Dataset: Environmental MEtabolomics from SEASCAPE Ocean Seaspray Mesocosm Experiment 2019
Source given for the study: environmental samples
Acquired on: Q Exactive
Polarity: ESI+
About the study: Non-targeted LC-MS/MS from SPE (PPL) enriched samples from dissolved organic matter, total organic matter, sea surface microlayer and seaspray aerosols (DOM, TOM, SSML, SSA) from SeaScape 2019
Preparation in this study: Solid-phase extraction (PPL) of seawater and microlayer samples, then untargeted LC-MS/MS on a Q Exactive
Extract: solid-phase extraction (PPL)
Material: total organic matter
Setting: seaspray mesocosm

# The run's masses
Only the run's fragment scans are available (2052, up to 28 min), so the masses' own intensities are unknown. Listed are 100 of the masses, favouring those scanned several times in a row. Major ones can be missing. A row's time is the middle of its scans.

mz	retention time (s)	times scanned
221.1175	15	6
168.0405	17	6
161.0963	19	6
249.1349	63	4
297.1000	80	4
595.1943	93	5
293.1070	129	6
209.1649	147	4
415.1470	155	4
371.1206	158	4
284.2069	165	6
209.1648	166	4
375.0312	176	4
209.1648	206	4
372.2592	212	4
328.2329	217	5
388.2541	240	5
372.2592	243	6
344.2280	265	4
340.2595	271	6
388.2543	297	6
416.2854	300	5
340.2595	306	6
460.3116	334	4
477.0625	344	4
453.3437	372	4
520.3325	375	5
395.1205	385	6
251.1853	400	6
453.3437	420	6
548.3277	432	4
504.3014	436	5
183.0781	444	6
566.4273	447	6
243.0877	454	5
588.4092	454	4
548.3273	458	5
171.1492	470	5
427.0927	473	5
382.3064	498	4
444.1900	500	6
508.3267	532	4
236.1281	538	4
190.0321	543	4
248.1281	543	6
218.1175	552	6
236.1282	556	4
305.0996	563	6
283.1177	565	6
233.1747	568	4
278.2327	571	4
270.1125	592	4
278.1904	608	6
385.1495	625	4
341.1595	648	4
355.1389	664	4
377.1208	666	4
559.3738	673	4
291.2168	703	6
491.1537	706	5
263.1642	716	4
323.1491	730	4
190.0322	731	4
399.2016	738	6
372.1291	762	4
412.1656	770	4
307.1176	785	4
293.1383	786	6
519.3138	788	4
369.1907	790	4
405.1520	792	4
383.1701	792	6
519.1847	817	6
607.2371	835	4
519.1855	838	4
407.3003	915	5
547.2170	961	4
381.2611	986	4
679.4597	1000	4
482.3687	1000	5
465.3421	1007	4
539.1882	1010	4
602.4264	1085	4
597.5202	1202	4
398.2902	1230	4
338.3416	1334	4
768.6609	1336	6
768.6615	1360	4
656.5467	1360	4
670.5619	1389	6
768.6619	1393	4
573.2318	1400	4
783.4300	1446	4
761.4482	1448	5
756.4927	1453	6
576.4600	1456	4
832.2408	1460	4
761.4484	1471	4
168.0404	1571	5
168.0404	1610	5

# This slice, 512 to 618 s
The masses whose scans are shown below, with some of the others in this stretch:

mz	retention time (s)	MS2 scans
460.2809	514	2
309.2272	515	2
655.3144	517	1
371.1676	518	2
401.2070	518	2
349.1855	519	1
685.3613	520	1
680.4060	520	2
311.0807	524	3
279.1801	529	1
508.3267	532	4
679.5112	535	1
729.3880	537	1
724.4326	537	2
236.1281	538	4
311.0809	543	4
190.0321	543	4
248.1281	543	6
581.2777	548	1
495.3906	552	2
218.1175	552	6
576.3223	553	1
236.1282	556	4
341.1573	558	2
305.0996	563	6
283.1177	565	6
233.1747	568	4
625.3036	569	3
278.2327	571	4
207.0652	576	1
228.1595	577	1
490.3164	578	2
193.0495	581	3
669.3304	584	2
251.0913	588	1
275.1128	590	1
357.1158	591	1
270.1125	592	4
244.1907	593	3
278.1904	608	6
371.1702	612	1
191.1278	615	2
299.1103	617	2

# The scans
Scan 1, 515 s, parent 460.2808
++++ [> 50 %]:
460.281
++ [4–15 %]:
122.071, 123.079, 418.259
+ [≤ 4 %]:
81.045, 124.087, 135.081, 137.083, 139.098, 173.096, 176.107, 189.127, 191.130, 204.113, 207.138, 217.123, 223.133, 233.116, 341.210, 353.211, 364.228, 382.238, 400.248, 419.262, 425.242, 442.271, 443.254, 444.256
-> Best ion formula, uncertain: C25H38N3O5+.
Assigned peaks:
  460.281 = C25H38N3O5+ (precursor)
  443.254 = C25H35N2O5+
  442.271 = C25H36N3O4+
  418.259 = C24H36NO5+
  400.248 = C24H34NO4+
  382.238 = C24H32NO3+
  364.228 = C24H30NO2+
  353.211 = C23H29O3+
  341.210 = C22H29O3+
  233.116 = C14H17O3+
  223.133 = C13H19O3+
  217.123 = C14H17O2+
  207.138 = C13H19O2+
  204.113 = C11H14N3O+
  189.127 = C13H17O+
  176.107 = C11H14NO+
  173.096 = C12H13O+
  135.081 = C9H11O+
  124.087 = C6H10N3+
  123.079 = C6H9N3+•
  122.071 = C6H8N3+
  81.045 = C4H5N2+

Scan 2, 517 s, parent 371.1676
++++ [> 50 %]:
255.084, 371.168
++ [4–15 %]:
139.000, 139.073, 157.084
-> Likely formula C16H28O8 ([M+Na]+, ion C16H28NaO8+).
Assigned peaks:
  371.168 = C16H28NaO8+ (precursor)
  255.084 = C10H16NaO6+
  157.084 = C6H14NaO3+
  139.073 = C6H12NaO2+
  139.000 = C4H4NaO4+
Possible structures for C16H28O8 [M+Na]+ (probability):
  CCC(CO)(CO)COC(=O)C=CC(=O)OCC(CC)(CO)CO (in silico), p=9%
  bis(2,6-dihydroxyhexyl) but-2-enedioate, O=C(C=CC(=O)OCC(O)CCCCO)OCC(O)CCCCO, p=8%
  bis(1,3-dimethoxy-2-methylpropan-2-yl) (Z)-but-2-enedioate, COCC(C)(COC)OC(=O)C=CC(=O)OC(C)(COC)COC, p=3%
  other, p=80%

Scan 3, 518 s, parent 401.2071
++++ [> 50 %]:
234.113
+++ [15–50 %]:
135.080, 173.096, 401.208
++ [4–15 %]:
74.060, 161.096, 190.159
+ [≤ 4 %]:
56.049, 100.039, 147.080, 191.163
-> Likely formula C22H28N2O5 ([M+H]+, ion C22H29N2O5+).
Assigned peaks:
  401.208 = C22H29N2O5+ (precursor)
  234.113 = C13H16NO3+
  190.159 = C13H20N+
  173.096 = C12H13O+
  161.096 = C11H13O+
  135.080 = C9H11O+
  74.060 = C3H8NO+
Possible structures for C22H28N2O5 [M+H]+ (probability):
  CC(Cc1ccc(OCC2CNC(=O)O2)cc1)NCC(O)COc1ccccc1 (in silico), p=20%
  other, p=80%

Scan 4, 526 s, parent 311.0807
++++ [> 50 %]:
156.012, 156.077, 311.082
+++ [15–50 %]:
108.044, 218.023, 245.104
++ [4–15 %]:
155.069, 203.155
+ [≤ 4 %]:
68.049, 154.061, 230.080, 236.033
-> Sulfadimethoxine, C12H14N4O4S, [M+H]+, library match (level 2). SMILES COc1cc(NS(=O)(=O)c2ccc(N)cc2)nc(OC)n1.
Assigned peaks:
  311.082 = C12H15N4O4S+ (precursor)
  245.104 = C12H13N4O2+
  218.023 = C6H8N3O4S+ (piece *S(=O)(=O)Nc1cc(OC)nc(OC)n1)
  156.077 = C6H10N3O2+ (piece *Nc1cc(OC)nc(OC)n1)
  156.012 = C6H6NO2S+ (piece *S(=O)(=O)c1ccc(N)cc1)
  154.061 = C6H8N3O2+ (piece *Nc1cc(OC)nc(OC)n1)
  108.044 = C6H6NO+

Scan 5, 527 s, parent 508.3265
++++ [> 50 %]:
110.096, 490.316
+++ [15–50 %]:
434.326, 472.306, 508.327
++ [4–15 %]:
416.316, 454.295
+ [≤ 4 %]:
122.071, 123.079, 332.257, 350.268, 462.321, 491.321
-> Composition C28H46NO7+; not identified further.
Assigned peaks:
  508.327 = C28H46NO7+ (precursor)
  490.316 = C28H44NO6+
  472.306 = C28H42NO5+
  454.295 = C28H40NO4+
  434.326 = C26H44NO4+
  416.316 = C26H42NO3+
  110.096 = C7H12N+

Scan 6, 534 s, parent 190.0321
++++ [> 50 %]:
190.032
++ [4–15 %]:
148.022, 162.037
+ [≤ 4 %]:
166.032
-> Composition C10H8NOS+; not identified further.
Assigned peaks:
  190.032 = C10H8NOS+ (precursor)
  162.037 = C9H8NS+
  148.022 = C8H6NS+
Possible structures for C10H9NO2S [M+H-H2O]+ (probability):
  3-(1,3-benzothiazol-2-yl)propanoic acid, O=C(O)CCc1nc2ccccc2s1, p=30%
  other, p=70%

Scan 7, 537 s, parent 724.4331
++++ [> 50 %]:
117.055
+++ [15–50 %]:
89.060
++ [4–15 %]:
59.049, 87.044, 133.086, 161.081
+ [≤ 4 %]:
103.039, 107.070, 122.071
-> Likely formula C31H62O17 ([M+NH4]+, ion C31H66NO17+).
Assigned peaks:
  161.081 = C7H13O4+
  133.086 = C6H13O3+
  117.055 = C5H9O3+
  89.060 = C4H9O2+
  87.044 = C4H7O2+
  59.049 = C3H7O+
Possible structures for C31H62O17 [M+NH4]+ (probability):
  COC(=O)COCCOCCOCCOCCOCCOCCOCCOCCOCCOCCOCCOCCOCCOCCO, p=44%
  O=C(O)CCOCCOCCOCCOCCOCCOCCOCCOCCOCCOCCOCCOCCOCCOCCO, p=9%
  other, p=47%

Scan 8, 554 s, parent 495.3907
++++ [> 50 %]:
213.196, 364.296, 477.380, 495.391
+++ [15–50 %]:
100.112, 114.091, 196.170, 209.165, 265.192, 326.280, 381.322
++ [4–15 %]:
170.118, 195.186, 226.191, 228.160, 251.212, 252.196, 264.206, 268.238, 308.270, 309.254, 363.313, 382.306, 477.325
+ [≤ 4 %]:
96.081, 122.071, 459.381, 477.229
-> Likely formula C27H50N4O4 ([M+H]+, ion C27H51N4O4+).
Assigned peaks:
  495.391 = C27H51N4O4+ (precursor)
  477.380 = C27H49N4O3+
  382.306 = C21H40N3O3+
  381.322 = C21H41N4O2+
  364.296 = C21H38N3O2+
  326.280 = C18H36N3O2+
  309.254 = C18H33N2O2+
  308.270 = C18H34N3O+
  268.238 = C15H30N3O+
  265.192 = C15H25N2O2+
  264.206 = C15H26N3O+
  252.196 = C15H26NO2+
  251.212 = C15H27N2O+
  228.160 = C12H22NO3+
  226.191 = C12H24N3O+
  213.196 = C12H25N2O+
  209.165 = C12H21N2O+
  196.170 = C12H22NO+
  195.186 = C12H23N2+
  170.118 = C9H16NO2+
  114.091 = C6H12NO+
  100.112 = C6H14N+

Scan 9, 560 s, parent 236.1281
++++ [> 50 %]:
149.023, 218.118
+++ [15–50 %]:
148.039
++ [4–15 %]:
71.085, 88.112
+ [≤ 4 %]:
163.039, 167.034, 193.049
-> Likely formula C13H17NO3 ([M+H]+, ion C13H18NO3+). Likely class: Benzene and substituted derivatives.
Assigned peaks:
  218.118 = C13H16NO2+
  149.023 = C8H5O3+
  148.039 = C8H6NO2+
  88.112 = C5H14N+
  71.085 = C5H11+
Possible structures for C13H17NO3 [M+H]+ (probability):
  2-(2-methylbutylcarbamoyl)benzoic acid, CCC(C)CNC(=O)c1ccccc1C(=O)O, p=20%
  2-(3-methylbutylcarbamoyl)benzoic acid, CC(C)CCNC(=O)c1ccccc1C(=O)O, p=5%
  other, p=75%

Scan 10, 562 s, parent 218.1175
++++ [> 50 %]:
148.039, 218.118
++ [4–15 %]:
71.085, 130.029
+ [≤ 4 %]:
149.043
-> Comes out with scan 9, and the two masses fit one molecule, C13H17NO3, as [M+H]+ there and [M+H-H2O]+ here. That would make the ion C13H16NO2+.
Assigned peaks:
  218.118 = C13H16NO2+ (precursor)
  148.039 = C8H6NO2+
  71.085 = C5H11+
Possible structures (probability):
  2-pentylisoindole-1,3-dione, CCCCCN1C(=O)c2ccccc2C1=O as [M+H]+, p=17%
  2-(2,2-dimethylpropyl)isoindole-1,3-dione, CC(C)(C)CN1C(=O)c2ccccc2C1=O as [M+H]+, p=5%
  2-[(2S)-2-methylbutyl]isoindole-1,3-dione, CCC(C)CN1C(=O)c2ccccc2C1=O as [M+H]+, p=5%
  2-(3-methylbutyl)isoindole-1,3-dione, CC(C)CCN1C(=O)c2ccccc2C1=O as [M+H]+, p=5%
  2-(3-methylbutylcarbamoyl)benzoic acid, CC(C)CCNC(=O)c1ccccc1C(=O)O as [M+H-H2O]+, p=3%
  other, p=65%

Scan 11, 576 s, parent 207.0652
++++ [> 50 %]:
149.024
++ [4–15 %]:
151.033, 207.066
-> Composition C11H11O4+; not identified further.
Assigned peaks:
  207.066 = C11H11O4+ (precursor)
  149.024 = C8H5O3+

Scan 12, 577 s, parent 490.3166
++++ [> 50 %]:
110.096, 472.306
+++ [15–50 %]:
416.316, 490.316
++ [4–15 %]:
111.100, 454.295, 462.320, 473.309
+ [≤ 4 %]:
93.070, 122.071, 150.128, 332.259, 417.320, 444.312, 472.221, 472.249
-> Composition C28H44NO6+; not identified further.
Assigned peaks:
  490.316 = C28H44NO6+ (precursor)
  472.306 = C28H42NO5+
  462.320 = C27H44NO5+
  454.295 = C28H40NO4+
  416.316 = C26H42NO3+
  110.096 = C7H12N+

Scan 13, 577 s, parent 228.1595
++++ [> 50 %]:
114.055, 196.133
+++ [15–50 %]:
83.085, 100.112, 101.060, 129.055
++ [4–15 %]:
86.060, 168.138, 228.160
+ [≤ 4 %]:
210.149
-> Likely formula C12H21NO3 ([M+H]+, ion C12H22NO3+).
Assigned peaks:
  228.160 = C12H22NO3+ (precursor)
  196.133 = C11H18NO2+
  168.138 = C10H18NO+
  129.055 = C6H9O3+
  114.055 = C5H8NO2+
  101.060 = C5H9O2+
  100.112 = C6H14N+
  86.060 = C4H8NO+
  83.085 = C6H11+
Possible structures for C12H21NO3 [M+H]+ (probability):
  COC(=O)CCCC(=O)NC1CCCCC1 (in silico), p=16%
  other, p=84%

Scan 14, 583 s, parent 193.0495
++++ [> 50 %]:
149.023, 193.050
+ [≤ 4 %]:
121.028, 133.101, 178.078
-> Composition C10H9O4+; not identified further.
Assigned peaks:
  193.050 = C10H9O4+ (precursor)
  149.023 = C8H5O3+
Possible structures (probability):
  4-[(2-hydroxyethoxy)carbonyl]benzoic acid, O=C(O)c1ccc(C(=O)OCCO)cc1 as [M+H-H2O]+, p=14%
  3,4-dihydro-2,5-benzodioxocine-1,6-dione, O=C1OCCOC(=O)c2ccccc21 as [M+H]+, p=9%
  3,6-dioxabicyclo[6.3.1]dodeca-1(12),8,10-triene-2,7-dione, O=C1OCCOC(=O)c2cccc1c2 as [M+H]+, p=7%
  3,6-dioxabicyclo[6.2.2]dodeca-1(10),8,11-triene-2,7-dione, O=C1OCCOC(=O)c2ccc1cc2 as [M+H]+, p=5%
  other, p=65%

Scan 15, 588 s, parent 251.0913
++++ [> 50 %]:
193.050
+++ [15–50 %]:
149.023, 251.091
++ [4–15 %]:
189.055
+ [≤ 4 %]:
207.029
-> Composition C13H15O5+; not identified further.
Assigned peaks:
  251.091 = C13H15O5+ (precursor)
  193.050 = C10H9O4+
  189.055 = C11H9O3+
  149.023 = C8H5O3+

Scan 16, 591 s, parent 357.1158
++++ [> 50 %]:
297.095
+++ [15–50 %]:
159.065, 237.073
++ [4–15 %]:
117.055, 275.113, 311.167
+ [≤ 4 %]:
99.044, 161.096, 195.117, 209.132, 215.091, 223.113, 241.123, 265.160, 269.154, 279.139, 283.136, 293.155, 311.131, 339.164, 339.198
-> Likely formula C14H22O9 ([M+Na]+, ion C14H22NaO9+).
Assigned peaks:
  297.095 = C12H18NaO7+
  275.113 = C12H19O7+
  237.073 = C10H14NaO5+
  159.065 = C7H11O4+
  117.055 = C5H9O3+
Possible structures for C14H22O9 [M+Na]+ (probability):
  [2-acetyloxy-3-(2,3-diacetyloxypropoxy)propyl] acetate, CC(=O)OCC(COCC(COC(C)=O)OC(C)=O)OC(C)=O, p=43%
  CC(=O)OCC(COC(C)=O)OCC(COC(C)=O)OC(C)=O, p=13%
  CC(=O)OCC(COC(C)=O)OC(COC(C)=O)COC(C)=O, p=9%
  other, p=35%

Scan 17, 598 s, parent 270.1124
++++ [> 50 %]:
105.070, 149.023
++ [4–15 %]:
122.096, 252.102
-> Likely formula C16H15NO3 ([M+H]+, ion C16H16NO3+). Likely class: Benzene and substituted derivatives.
Assigned peaks:
  252.102 = C16H14NO2+
  149.023 = C8H5O3+
  122.096 = C8H12N+
  105.070 = C8H9+
Possible structures for C16H15NO3 [M+H]+ (probability):
  N-Phenethyl-phthalamic acid, O=C(O)c1ccccc1C(=O)NCCc1ccccc1, p=48%
  other, p=52%

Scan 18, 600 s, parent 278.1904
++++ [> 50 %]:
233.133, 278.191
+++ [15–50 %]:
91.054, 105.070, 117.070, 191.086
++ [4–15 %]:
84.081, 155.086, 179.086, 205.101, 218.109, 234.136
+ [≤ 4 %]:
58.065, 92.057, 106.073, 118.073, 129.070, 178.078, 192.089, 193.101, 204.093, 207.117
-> Putatively Amitriptyline (C20H23N, [M+H]+): CN(C)CCC=C1c2ccccc2CCc2ccccc21.
Assigned peaks:
  278.191 = C20H24N+ (precursor)
  233.133 = C18H17+
  207.117 = C16H15+ (piece *C=C1c2ccccc2CCc2ccccc21)
  205.101 = C16H13+ (piece *C=C1c2ccccc2CCc2ccccc21)
  193.101 = C15H13+
  191.086 = C15H11+
  179.086 = C14H11+
  155.086 = C12H11+
  129.070 = C10H9+
  117.070 = C9H9+
  105.070 = C8H9+
  91.054 = C7H7+ benzyl/tropylium
  84.081 = C5H10N+
  58.065 = C3H8N+ dimethyliminium

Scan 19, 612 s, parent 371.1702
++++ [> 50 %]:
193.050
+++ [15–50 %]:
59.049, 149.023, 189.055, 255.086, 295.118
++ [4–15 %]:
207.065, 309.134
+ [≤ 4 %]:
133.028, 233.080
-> Likely formula C18H26O8 ([M+H]+, ion C18H27O8+).
Assigned peaks:
  309.134 = C16H21O6+
  295.118 = C15H19O6+
  255.086 = C12H15O6+
  207.065 = C11H11O4+
  193.050 = C10H9O4+
  189.055 = C11H9O3+
  149.023 = C8H5O3+
  59.049 = C3H7O+

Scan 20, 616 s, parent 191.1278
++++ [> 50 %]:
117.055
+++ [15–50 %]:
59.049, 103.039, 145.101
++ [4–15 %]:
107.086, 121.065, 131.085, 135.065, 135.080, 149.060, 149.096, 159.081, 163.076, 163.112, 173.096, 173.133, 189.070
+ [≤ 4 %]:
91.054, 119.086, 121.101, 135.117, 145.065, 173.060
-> Likely formula C9H18O4 ([M+H]+, ion C9H19O4+).
Assigned peaks:
  135.065 = C5H11O4+
  121.065 = C8H9O+
  117.055 = C5H9O3+
  107.086 = C8H11+
  103.039 = C4H7O3+
  59.049 = C3H7O+

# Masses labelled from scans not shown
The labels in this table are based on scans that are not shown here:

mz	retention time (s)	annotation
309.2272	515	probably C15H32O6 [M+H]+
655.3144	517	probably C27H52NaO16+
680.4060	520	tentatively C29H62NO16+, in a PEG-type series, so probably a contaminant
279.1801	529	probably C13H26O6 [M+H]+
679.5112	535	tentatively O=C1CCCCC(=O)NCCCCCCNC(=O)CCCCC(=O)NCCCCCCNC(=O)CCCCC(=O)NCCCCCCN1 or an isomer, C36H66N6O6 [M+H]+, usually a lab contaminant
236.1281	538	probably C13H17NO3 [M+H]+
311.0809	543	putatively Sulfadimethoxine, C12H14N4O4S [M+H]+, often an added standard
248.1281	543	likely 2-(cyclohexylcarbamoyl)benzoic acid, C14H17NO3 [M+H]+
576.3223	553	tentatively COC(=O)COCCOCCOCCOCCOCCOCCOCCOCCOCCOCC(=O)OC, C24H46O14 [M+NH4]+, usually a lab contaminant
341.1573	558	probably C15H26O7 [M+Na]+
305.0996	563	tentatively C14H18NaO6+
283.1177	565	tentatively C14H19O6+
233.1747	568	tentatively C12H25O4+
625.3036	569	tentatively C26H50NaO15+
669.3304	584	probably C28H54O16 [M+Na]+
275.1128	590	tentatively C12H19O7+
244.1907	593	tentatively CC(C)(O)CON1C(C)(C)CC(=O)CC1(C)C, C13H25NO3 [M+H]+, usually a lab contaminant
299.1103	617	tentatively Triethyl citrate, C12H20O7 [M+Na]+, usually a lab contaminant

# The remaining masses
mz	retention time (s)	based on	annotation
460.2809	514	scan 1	tentatively C25H38N3O5+
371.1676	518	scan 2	probably C16H28O8 [M+Na]+
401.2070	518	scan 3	probably C22H28N2O5 [M+H]+
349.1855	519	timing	probably [M+H]+ of the molecule that gives 371.1676 (C16H28O8)
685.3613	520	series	likely an ethoxylated polymer, one of a series 44.026 Da apart in neutral mass
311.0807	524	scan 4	putatively Sulfadimethoxine, C12H14N4O4S [M+H]+, often an added standard
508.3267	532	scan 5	C28H46NO7+
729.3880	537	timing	probably [M+Na]+ of the molecule that gives 724.4326 (C31H62O17), in a PEG-type series, so probably a contaminant
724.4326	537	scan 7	probably C31H62O17 [M+NH4]+, in a PEG-type series, so probably a contaminant
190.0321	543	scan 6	C10H8NOS+
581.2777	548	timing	probably [M+Na]+ of the molecule that gives 576.3223 (tentatively COC(=O)COCCOCCOCCOCCOCCOCCOCCOCCOCCOCC(=O)OC), usually a lab contaminant
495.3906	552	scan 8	probably C27H50N4O4 [M+H]+
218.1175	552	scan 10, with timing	probably [M+H-H2O]+ of the molecule that gives 236.1282 (C13H17NO3)
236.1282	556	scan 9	probably C13H17NO3 [M+H]+
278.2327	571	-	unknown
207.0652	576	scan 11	C11H11O4+
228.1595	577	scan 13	probably C12H21NO3 [M+H]+
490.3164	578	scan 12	C28H44NO6+
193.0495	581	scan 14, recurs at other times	C10H9O4+ (perhaps background, or a peak's tail)
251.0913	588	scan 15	C13H15O5+
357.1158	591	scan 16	probably C14H22O9 [M+Na]+
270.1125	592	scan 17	probably C16H15NO3 [M+H]+
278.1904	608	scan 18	putatively Amitriptyline, C20H23N [M+H]+
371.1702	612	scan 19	probably C18H26O8 [M+H]+
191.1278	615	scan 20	probably C9H18O4 [M+H]+

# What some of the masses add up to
- At 518 s, 2 masses probably come from one molecule, C16H28O8: 371.1676 [M+Na]+ and 349.1855 [M+H]+.
- At 537 s, 2 masses probably come from one molecule, C31H62O17, in a PEG-type series, so probably a contaminant: 724.4326 [M+NH4]+ and 729.3880 [M+Na]+.
- At 553 s, 2 masses probably come from one molecule, tentatively COC(=O)COCCOCCOCCOCCOCCOCCOCCOCCOCCOCC(=O)OC (C24H46O14), usually a lab contaminant: 576.3223 [M+NH4]+ and 581.2777 [M+Na]+.
- At 556 s, 2 masses probably come from one molecule, C13H17NO3: 236.1282 [M+H]+ and 218.1175 [M+H-H2O]+.